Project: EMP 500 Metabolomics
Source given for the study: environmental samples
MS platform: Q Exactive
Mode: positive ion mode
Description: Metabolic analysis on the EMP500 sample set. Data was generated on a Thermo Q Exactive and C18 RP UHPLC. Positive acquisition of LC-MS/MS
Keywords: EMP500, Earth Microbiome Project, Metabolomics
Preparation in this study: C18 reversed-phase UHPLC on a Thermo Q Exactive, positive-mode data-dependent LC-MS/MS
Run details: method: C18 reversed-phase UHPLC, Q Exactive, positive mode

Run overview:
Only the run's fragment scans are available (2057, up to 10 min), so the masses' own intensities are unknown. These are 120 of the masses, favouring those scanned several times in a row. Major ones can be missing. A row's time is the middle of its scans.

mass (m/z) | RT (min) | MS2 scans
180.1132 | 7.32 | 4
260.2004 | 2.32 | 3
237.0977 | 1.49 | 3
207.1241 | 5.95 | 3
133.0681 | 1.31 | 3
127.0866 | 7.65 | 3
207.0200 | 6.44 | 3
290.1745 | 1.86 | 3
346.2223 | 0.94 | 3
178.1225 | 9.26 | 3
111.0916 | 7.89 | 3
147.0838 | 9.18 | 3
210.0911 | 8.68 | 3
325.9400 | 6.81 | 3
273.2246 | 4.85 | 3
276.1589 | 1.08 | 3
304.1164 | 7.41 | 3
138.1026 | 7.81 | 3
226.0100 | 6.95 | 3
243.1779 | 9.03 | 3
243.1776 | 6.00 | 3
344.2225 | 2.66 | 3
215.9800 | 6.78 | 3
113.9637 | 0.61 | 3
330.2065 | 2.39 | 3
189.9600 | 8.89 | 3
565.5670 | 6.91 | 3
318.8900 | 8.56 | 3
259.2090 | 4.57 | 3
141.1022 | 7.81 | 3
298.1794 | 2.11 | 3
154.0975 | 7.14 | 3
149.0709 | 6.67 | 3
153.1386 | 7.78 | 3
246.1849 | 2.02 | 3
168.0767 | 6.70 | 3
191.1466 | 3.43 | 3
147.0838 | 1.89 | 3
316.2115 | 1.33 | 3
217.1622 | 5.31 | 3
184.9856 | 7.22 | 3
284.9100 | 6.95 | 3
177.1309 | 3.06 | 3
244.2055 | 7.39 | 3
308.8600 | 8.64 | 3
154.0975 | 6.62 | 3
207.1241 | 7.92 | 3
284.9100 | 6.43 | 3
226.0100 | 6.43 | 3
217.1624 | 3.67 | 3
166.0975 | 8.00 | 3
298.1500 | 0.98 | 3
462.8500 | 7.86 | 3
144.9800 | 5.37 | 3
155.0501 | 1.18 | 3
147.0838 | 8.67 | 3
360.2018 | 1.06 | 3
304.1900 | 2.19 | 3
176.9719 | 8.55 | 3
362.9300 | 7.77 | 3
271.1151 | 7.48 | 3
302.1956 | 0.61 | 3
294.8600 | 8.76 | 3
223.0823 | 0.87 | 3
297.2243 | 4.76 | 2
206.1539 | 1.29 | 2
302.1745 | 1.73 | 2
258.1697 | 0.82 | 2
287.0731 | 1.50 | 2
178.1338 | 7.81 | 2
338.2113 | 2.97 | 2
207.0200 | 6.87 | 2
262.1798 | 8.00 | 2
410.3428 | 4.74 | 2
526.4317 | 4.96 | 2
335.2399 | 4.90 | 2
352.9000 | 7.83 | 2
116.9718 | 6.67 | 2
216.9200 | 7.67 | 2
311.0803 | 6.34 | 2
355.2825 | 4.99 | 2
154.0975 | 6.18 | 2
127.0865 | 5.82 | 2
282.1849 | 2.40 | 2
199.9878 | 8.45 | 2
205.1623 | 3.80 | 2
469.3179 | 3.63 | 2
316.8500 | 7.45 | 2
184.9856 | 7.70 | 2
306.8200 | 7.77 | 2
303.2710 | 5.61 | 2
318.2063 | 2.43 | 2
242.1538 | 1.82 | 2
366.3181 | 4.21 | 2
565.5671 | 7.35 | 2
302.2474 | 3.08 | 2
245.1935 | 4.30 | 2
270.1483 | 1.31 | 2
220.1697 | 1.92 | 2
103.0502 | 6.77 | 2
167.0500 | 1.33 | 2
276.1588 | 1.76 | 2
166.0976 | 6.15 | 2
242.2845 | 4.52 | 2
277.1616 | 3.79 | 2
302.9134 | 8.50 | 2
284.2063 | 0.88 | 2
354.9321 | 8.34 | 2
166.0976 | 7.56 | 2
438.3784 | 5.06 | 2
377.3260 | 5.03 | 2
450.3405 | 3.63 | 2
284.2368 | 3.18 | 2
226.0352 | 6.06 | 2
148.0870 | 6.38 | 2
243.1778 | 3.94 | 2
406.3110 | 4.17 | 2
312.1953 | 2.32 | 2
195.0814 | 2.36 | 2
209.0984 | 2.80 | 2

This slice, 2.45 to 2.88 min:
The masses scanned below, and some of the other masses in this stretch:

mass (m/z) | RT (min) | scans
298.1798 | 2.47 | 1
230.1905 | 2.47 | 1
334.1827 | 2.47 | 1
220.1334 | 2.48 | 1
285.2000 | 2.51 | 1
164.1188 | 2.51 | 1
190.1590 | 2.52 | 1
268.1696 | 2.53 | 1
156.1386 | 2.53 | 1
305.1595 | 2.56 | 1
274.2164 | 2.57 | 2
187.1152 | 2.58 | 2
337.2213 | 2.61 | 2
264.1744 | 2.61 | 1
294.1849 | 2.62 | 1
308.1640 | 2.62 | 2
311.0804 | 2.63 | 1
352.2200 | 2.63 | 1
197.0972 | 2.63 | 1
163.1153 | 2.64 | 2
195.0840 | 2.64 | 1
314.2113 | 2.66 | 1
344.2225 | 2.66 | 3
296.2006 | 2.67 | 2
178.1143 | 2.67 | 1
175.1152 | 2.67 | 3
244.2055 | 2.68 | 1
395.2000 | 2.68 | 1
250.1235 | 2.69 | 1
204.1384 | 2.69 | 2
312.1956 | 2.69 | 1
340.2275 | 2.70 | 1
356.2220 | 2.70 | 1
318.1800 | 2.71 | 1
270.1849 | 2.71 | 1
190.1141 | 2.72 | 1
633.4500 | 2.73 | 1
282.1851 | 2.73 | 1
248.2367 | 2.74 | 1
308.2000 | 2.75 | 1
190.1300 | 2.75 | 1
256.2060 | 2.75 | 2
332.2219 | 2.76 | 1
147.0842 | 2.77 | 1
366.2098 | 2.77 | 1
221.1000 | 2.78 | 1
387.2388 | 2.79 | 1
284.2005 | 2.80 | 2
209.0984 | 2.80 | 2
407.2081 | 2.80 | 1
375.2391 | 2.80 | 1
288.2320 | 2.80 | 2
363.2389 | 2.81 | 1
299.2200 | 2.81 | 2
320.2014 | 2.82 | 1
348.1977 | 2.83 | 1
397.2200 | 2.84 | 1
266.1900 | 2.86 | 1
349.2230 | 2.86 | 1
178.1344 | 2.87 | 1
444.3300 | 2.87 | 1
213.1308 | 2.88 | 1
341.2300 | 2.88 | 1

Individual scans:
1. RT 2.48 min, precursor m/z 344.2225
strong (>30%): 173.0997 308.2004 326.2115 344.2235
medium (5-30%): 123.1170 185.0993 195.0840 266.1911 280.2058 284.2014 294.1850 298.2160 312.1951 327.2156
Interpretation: C21H30NO3+; most likely C21H29NO3 as [M+H]+. No structure assigned.
Annotated peaks: m/z 344.2235 C21H30NO3+ precursor; m/z 326.2115 C21H28NO2+ loss of H2O; m/z 312.1951 C20H26NO2+ loss of CH4O; m/z 308.2004 C21H26NO+ loss of 2 H2O; m/z 298.2160 C20H28NO+ loss of CH2O2; m/z 294.1850 C20H24NO+; m/z 284.2014 C19H26NO+ loss of C2H4O2; m/z 280.2058 C20H26N+ loss of CH2O2 + H2O; m/z 266.1911 C19H24N+ loss of C2H6O3; m/z 123.1170 C9H15+

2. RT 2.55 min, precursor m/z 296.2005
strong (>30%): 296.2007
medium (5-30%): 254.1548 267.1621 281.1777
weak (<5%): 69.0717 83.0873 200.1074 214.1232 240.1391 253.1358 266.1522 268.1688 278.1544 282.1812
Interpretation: Ion formula C20H26NO+; adduct and structure open.
Annotated peaks: m/z 296.2007 C20H26NO+ precursor; m/z 281.1777 C19H23NO+•; m/z 268.1688 C18H22NO+ loss of C2H4; m/z 267.1621 C18H21NO+•; m/z 254.1548 C17H20NO+ loss of C3H6; m/z 240.1391 C16H18NO+ loss of C4H8; m/z 214.1232 C14H16NO+ loss of C6H10; m/z 200.1074 C13H14NO+ loss of C7H12

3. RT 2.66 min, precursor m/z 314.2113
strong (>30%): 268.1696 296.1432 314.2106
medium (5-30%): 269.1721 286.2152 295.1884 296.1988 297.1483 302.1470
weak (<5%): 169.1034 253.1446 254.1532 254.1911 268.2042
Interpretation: Ion formula C20H28NO2+; adduct and structure open.

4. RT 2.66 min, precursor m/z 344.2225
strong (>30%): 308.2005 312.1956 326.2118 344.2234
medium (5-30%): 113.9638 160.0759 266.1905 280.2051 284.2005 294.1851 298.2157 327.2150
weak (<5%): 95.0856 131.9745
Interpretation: C21H30NO3+; most likely C21H29NO3 as [M+H]+. No structure assigned.
Annotated peaks: m/z 344.2234 C21H30NO3+ precursor; m/z 326.2118 C21H28NO2+ loss of H2O; m/z 312.1956 C20H26NO2+ loss of CH4O; m/z 308.2005 C21H26NO+ loss of 2 H2O; m/z 298.2157 C20H28NO+ loss of CH2O2; m/z 294.1851 C20H24NO+; m/z 284.2005 C19H26NO+ loss of C2H4O2; m/z 280.2051 C20H26N+ loss of CH2O2 + H2O; m/z 266.1905 C19H24N+ loss of C2H6O3; m/z 160.0759 C10H10NO+; m/z 95.0856 C7H11+

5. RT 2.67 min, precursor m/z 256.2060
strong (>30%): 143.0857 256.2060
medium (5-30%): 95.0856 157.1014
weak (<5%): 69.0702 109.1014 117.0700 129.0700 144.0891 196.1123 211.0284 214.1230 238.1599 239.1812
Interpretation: Ion formula C18H26N+; adduct and structure open.
Annotated peaks: m/z 256.2060 C18H26N+ precursor; m/z 239.1812 C18H23+ loss of NH3; m/z 157.1014 C12H13+ loss of C6H13N; m/z 143.0857 C11H11+; m/z 129.0700 C10H9+; m/z 117.0700 C9H9+; m/z 109.1014 C8H13+; m/z 95.0856 C7H11+; m/z 69.0702 C5H9+

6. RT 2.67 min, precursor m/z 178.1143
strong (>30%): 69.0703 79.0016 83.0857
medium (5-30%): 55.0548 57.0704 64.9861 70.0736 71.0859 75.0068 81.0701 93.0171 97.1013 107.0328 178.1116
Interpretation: No annotation.

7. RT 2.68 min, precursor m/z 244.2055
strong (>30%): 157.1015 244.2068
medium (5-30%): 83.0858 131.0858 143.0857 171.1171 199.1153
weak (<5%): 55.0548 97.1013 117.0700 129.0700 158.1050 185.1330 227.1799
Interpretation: Ion formula C17H26N+; adduct and structure open.
Annotated peaks: m/z 244.2068 C17H26N+ precursor; m/z 227.1799 C17H23+ loss of NH3; m/z 185.1330 C14H17+ loss of C3H9N; m/z 171.1171 C13H15+ loss of C4H11N; m/z 157.1015 C12H13+ loss of C5H13N; m/z 143.0857 C11H11+; m/z 131.0858 C10H11+; m/z 129.0700 C10H9+; m/z 117.0700 C9H9+; m/z 97.1013 C7H13+; m/z 83.0858 C6H11+; m/z 55.0548 C4H7+

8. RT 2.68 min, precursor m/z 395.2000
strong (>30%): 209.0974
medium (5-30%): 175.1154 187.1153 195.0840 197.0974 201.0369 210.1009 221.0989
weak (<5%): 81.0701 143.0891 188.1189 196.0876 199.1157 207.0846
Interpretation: Best ion formula, uncertain: C20H31N2O4S+.
Annotated peaks: m/z 221.0989 C13H17OS+; m/z 209.0974 C15H13O+; m/z 201.0369 C12H9OS+; m/z 199.1157 C11H19OS+; m/z 197.0974 C14H13O+; m/z 195.0840 C11H15OS+; m/z 187.1153 C10H19OS+; m/z 175.1154 C9H19OS+

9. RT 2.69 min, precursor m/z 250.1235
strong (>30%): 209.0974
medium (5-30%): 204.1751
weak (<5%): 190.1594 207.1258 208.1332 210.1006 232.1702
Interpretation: Formula candidates: C17H16NO+, score 0.81. If right, neutral C17H15NO, [M+H]+.

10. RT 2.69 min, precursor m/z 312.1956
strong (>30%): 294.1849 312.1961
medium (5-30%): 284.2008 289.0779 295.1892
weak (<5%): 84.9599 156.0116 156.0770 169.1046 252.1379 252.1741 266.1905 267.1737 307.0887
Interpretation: Best ion formula, uncertain: C20H26NO2+.
Annotated peaks: m/z 312.1961 C20H26NO2+ precursor; m/z 294.1849 C20H24NO+ loss of H2O; m/z 284.2008 C19H26NO+ loss of CO; m/z 267.1737 C19H23O+ loss of CH3NO; m/z 266.1905 C19H24N+ loss of CH2O2; m/z 252.1741 C18H22N+ loss of C2H4O2; m/z 252.1379 C17H18NO+ loss of C3H8O

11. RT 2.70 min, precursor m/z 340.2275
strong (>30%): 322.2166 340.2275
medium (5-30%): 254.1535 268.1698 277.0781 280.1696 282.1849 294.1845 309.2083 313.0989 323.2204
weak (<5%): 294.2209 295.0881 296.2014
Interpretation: C22H30NO2+; most likely C22H29NO2 as [M+H]+. No structure assigned.
Annotated peaks: m/z 340.2275 C22H30NO2+ precursor; m/z 322.2166 C22H28NO+ loss of H2O; m/z 309.2083 C21H27NO+•; m/z 296.2014 C20H26NO+ loss of C2H4O; m/z 294.2209 C21H28N+ loss of CH2O2; m/z 294.1845 C20H24NO+ loss of C2H6O; m/z 282.1849 C19H24NO+ loss of C3H6O; m/z 280.1696 C19H22NO+ loss of C3H8O; m/z 268.1698 C18H22NO+ loss of C4H8O; m/z 254.1535 C17H20NO+ loss of C5H10O

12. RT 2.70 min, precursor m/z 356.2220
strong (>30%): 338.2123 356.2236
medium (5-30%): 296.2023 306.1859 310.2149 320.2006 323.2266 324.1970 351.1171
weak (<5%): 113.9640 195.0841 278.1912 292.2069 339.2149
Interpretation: Ion formula C22H30NO3+; adduct and structure open.
Annotated peaks: m/z 356.2236 C22H30NO3+ precursor; m/z 338.2123 C22H28NO2+ loss of H2O; m/z 324.1970 C21H26NO2+ loss of CH4O; m/z 320.2006 C22H26NO+ loss of 2 H2O; m/z 310.2149 C21H28NO+ loss of CH2O2; m/z 306.1859 C21H24NO+; m/z 296.2023 C20H26NO+ loss of C2H4O2; m/z 292.2069 C21H26N+ loss of CH2O2 + H2O; m/z 278.1912 C20H24N+ loss of C2H6O3

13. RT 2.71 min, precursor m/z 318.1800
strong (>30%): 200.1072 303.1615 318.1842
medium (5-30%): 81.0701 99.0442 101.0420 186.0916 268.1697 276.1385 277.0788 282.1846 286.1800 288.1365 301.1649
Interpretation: Low-mass fragments fit 81.0701 C6H9+.

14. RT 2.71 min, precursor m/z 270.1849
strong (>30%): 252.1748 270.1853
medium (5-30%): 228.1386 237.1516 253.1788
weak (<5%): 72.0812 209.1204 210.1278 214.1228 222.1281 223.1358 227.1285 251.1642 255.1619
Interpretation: Ion formula C18H24NO+; adduct and structure open.
Annotated peaks: m/z 270.1853 C18H24NO+ precursor; m/z 252.1748 C18H22N+ loss of H2O; m/z 228.1386 C15H18NO+ loss of C3H6; m/z 222.1281 C16H16N+; m/z 214.1228 C14H16NO+ loss of C4H8; m/z 72.0812 C4H10N+

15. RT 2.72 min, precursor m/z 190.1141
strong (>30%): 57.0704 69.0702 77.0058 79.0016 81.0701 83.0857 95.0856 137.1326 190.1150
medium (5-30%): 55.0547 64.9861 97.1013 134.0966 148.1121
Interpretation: Unassigned.

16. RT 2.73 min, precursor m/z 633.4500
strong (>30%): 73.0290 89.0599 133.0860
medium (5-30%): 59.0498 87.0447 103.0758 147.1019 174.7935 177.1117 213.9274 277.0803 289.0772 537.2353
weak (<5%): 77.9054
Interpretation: Low-mass fragments fit 103.0758 C5H11O2+, 89.0599 C4H9O2+, 87.0447 C4H7O2+, 73.0290 C3H5O2+, 59.0498 C3H7O+.

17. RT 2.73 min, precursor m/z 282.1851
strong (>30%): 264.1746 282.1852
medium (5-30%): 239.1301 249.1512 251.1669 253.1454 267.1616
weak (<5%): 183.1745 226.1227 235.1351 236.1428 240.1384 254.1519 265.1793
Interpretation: Ion formula C19H24NO+; adduct and structure open.
Annotated peaks: m/z 282.1852 C19H24NO+ precursor; m/z 267.1616 C18H21NO+•; m/z 264.1746 C19H22N+ loss of H2O; m/z 253.1454 C17H19NO+•; m/z 251.1669 C18H21N+•; m/z 249.1512 C18H19N+•; m/z 240.1384 C16H18NO+ loss of C3H6; m/z 239.1301 C16H17NO+•; m/z 236.1428 C17H18N+ loss of C2H6O; m/z 226.1227 C15H16NO+ loss of C4H8

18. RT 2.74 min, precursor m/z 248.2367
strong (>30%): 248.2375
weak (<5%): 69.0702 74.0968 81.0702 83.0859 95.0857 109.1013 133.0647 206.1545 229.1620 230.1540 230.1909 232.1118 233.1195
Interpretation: Best ion formula, uncertain: C17H30N+.

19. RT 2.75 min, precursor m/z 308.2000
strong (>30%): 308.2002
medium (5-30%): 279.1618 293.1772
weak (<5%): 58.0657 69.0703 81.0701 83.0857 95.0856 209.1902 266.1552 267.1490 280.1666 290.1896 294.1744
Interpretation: Best ion formula, uncertain: C21H26NO+. A better scan would help confirm this.
Annotated peaks: m/z 308.2002 C21H26NO+ precursor; m/z 293.1772 C20H23NO+•; m/z 290.1896 C21H24N+ loss of H2O; m/z 279.1618 C19H21NO+•; m/z 266.1552 C18H20NO+ loss of C3H6; m/z 95.0856 C7H11+; m/z 83.0857 C6H11+; m/z 81.0701 C6H9+; m/z 69.0703 C5H9+; m/z 58.0657 C3H8N+

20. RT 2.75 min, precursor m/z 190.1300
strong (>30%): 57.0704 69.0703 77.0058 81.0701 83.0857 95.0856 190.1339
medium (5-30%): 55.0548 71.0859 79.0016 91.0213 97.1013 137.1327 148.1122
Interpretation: Low-mass fragments fit 97.1013 C7H13+, 95.0856 C7H11+, 83.0857 C6H11+, 81.0701 C6H9+, 71.0859 C5H11+, 69.0703 C5H9+, 57.0704 C4H9+, 55.0548 C4H7+.

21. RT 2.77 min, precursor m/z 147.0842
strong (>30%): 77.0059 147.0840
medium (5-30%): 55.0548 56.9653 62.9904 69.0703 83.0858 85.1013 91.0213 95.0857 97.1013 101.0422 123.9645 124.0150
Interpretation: C7H15OS+; most likely C7H14OS as [M+H]+. No structure assigned.
Annotated peaks: m/z 147.0840 C7H15OS+ precursor; m/z 101.0422 C5H9S+ loss of C2H6O; m/z 97.1013 C7H13+ loss of H2OS; m/z 95.0857 C7H11+; m/z 91.0213 C3H7OS+ loss of C4H8; m/z 85.1013 C6H13+ loss of CH2OS; m/z 83.0858 C6H11+ loss of CH4OS; m/z 77.0059 C2H5OS+ loss of C5H10; m/z 69.0703 C5H9+ loss of C2H6OS; m/z 62.9904 CH3OS+ loss of C6H12; m/z 55.0548 C4H7+ loss of C3H8OS

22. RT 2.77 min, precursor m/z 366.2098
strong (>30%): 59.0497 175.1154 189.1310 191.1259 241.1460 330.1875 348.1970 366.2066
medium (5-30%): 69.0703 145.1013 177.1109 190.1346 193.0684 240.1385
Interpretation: Neutral losses: 2 H2O to 330.1875. Formula candidates: C20H32NO3S+, score 0.61. Assuming C20H32NO3S+: fragments: 330.1875 C20H28NOS+, 193.0684 C11H13OS+, 189.1310 C10H21OS+, 175.1154 C9H19OS+, 145.1013 C11H13+, 69.0703 C5H9+, 59.0497 C3H7O+.

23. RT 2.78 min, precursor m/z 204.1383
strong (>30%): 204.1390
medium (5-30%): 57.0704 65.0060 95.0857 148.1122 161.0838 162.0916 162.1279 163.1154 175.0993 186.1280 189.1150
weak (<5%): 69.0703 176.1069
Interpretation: Ion formula C13H18NO+; adduct and structure open.
Annotated peaks: m/z 204.1390 C13H18NO+ precursor; m/z 189.1150 C12H15NO+•; m/z 186.1280 C13H16N+ loss of H2O; m/z 176.1069 C11H14NO+ loss of C2H4; m/z 175.0993 C11H13NO+•; m/z 162.1279 C11H16N+ loss of C2H2O; m/z 162.0916 C10H12NO+ loss of C3H6; m/z 161.0838 C10H11NO+•; m/z 148.1122 C10H14N+ loss of C3H4O; m/z 95.0857 C7H11+; m/z 69.0703 C5H9+; m/z 57.0704 C4H9+

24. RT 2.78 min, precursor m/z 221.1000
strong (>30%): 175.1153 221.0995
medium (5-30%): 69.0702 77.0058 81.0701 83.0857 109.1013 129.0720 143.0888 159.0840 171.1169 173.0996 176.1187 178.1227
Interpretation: Best ion formula, uncertain: C13H17OS+. A better scan would help confirm this.

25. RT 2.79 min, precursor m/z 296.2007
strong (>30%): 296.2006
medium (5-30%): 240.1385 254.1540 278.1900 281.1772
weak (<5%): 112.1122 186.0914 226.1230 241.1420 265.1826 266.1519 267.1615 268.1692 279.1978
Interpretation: Ion formula C20H26NO+; adduct and structure open.
Annotated peaks: m/z 296.2006 C20H26NO+ precursor; m/z 281.1772 C19H23NO+•; m/z 279.1978 C20H25N+•; m/z 278.1900 C20H24N+ loss of H2O; m/z 268.1692 C18H22NO+ loss of C2H4; m/z 267.1615 C18H21NO+•; m/z 254.1540 C17H20NO+ loss of C3H6; m/z 240.1385 C16H18NO+ loss of C4H8; m/z 226.1230 C15H16NO+ loss of C5H10; m/z 186.0914 C12H12NO+; m/z 112.1122 C7H14N+

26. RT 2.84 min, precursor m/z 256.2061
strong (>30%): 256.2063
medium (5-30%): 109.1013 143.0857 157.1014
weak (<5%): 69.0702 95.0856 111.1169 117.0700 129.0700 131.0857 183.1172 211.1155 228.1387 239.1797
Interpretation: Ion formula C18H26N+; adduct and structure open.
Annotated peaks: m/z 256.2063 C18H26N+ precursor; m/z 239.1797 C18H23+ loss of NH3; m/z 183.1172 C14H15+ loss of C4H11N; m/z 157.1014 C12H13+ loss of C6H13N; m/z 143.0857 C11H11+; m/z 131.0857 C10H11+; m/z 129.0700 C10H9+; m/z 117.0700 C9H9+; m/z 111.1169 C8H15+; m/z 109.1013 C8H13+; m/z 95.0856 C7H11+; m/z 69.0702 C5H9+

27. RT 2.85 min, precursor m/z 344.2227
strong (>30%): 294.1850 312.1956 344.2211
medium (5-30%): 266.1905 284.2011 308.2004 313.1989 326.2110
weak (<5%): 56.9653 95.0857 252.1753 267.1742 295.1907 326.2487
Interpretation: C21H30NO3+; most likely C21H29NO3 as [M+H]+. No structure assigned.
Annotated peaks: m/z 344.2211 C21H30NO3+ precursor; m/z 326.2110 C21H28NO2+ loss of H2O; m/z 312.1956 C20H26NO2+ loss of CH4O; m/z 308.2004 C21H26NO+ loss of 2 H2O; m/z 294.1850 C20H24NO+; m/z 284.2011 C19H26NO+ loss of C2H4O2; m/z 267.1742 C19H23O+ loss of C2H7NO2; m/z 266.1905 C19H24N+ loss of C2H6O3; m/z 252.1753 C18H22N+ loss of C3H8O3; m/z 95.0857 C7H11+

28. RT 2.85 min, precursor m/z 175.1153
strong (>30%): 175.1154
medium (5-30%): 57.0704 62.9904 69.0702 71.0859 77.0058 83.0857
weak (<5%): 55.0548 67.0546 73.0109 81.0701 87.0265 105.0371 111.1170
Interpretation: C9H19OS+; most likely C9H18OS as [M+H]+. No structure assigned.
Annotated peaks: m/z 175.1154 C9H19OS+ precursor; m/z 111.1170 C8H15+ loss of CH4OS; m/z 105.0371 C4H9OS+ loss of C5H10; m/z 87.0265 C4H7S+ loss of C5H12O; m/z 83.0857 C6H11+ loss of C3H8OS; m/z 81.0701 C6H9+; m/z 77.0058 C2H5OS+ loss of C7H14; m/z 73.0109 C3H5S+; m/z 71.0859 C5H11+; m/z 69.0702 C5H9+; m/z 67.0546 C5H7+; m/z 62.9904 CH3OS+; m/z 57.0704 C4H9+; m/z 55.0548 C4H7+

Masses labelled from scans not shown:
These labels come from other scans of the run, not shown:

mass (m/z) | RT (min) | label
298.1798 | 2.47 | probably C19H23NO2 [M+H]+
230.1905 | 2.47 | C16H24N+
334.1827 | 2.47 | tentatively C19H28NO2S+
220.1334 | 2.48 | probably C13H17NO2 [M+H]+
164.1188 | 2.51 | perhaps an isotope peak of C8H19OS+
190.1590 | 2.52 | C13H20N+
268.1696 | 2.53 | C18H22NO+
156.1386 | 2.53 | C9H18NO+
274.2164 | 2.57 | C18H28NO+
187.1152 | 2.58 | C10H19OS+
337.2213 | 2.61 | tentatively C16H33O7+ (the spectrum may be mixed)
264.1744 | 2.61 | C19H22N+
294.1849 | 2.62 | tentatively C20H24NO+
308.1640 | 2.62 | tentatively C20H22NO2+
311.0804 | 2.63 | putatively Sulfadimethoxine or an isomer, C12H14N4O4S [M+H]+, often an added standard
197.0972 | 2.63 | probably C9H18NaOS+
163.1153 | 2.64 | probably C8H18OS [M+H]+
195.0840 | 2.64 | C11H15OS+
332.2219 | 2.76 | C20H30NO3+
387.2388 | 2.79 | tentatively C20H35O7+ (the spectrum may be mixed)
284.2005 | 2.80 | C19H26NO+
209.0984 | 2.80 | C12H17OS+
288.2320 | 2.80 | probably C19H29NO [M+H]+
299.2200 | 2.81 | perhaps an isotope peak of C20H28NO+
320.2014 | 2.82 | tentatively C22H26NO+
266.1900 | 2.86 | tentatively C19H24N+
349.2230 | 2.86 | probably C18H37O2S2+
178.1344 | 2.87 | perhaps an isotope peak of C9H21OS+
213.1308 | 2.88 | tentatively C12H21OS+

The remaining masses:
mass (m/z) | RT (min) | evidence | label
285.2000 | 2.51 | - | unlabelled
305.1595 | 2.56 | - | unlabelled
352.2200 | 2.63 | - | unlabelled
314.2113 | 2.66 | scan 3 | probably C20H28NO2+
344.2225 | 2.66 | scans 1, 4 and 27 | probably C21H29NO3 [M+H]+
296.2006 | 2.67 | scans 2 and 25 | C20H26NO+
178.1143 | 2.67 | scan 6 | unlabelled
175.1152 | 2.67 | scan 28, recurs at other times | probably C9H18OS [M+H]+ (perhaps background, or a peak's tail)
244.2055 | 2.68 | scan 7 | C17H26N+
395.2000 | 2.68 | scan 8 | tentatively C20H31N2O4S+
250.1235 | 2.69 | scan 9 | unlabelled
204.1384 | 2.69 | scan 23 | C13H18NO+
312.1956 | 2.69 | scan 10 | tentatively C20H26NO2+
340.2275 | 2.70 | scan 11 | probably C22H29NO2 [M+H]+
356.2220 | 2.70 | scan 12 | C22H30NO3+
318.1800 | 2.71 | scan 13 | unlabelled
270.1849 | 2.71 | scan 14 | C18H24NO+
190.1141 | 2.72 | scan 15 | unlabelled
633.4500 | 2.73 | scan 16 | unlabelled
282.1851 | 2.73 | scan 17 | C19H24NO+
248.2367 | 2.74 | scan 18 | tentatively C17H30N+
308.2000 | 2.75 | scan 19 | tentatively C21H26NO+
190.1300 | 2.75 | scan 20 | unlabelled
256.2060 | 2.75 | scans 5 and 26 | C18H26N+
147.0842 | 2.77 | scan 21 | probably C7H14OS [M+H]+
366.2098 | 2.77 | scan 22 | unlabelled
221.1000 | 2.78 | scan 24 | tentatively C13H17OS+
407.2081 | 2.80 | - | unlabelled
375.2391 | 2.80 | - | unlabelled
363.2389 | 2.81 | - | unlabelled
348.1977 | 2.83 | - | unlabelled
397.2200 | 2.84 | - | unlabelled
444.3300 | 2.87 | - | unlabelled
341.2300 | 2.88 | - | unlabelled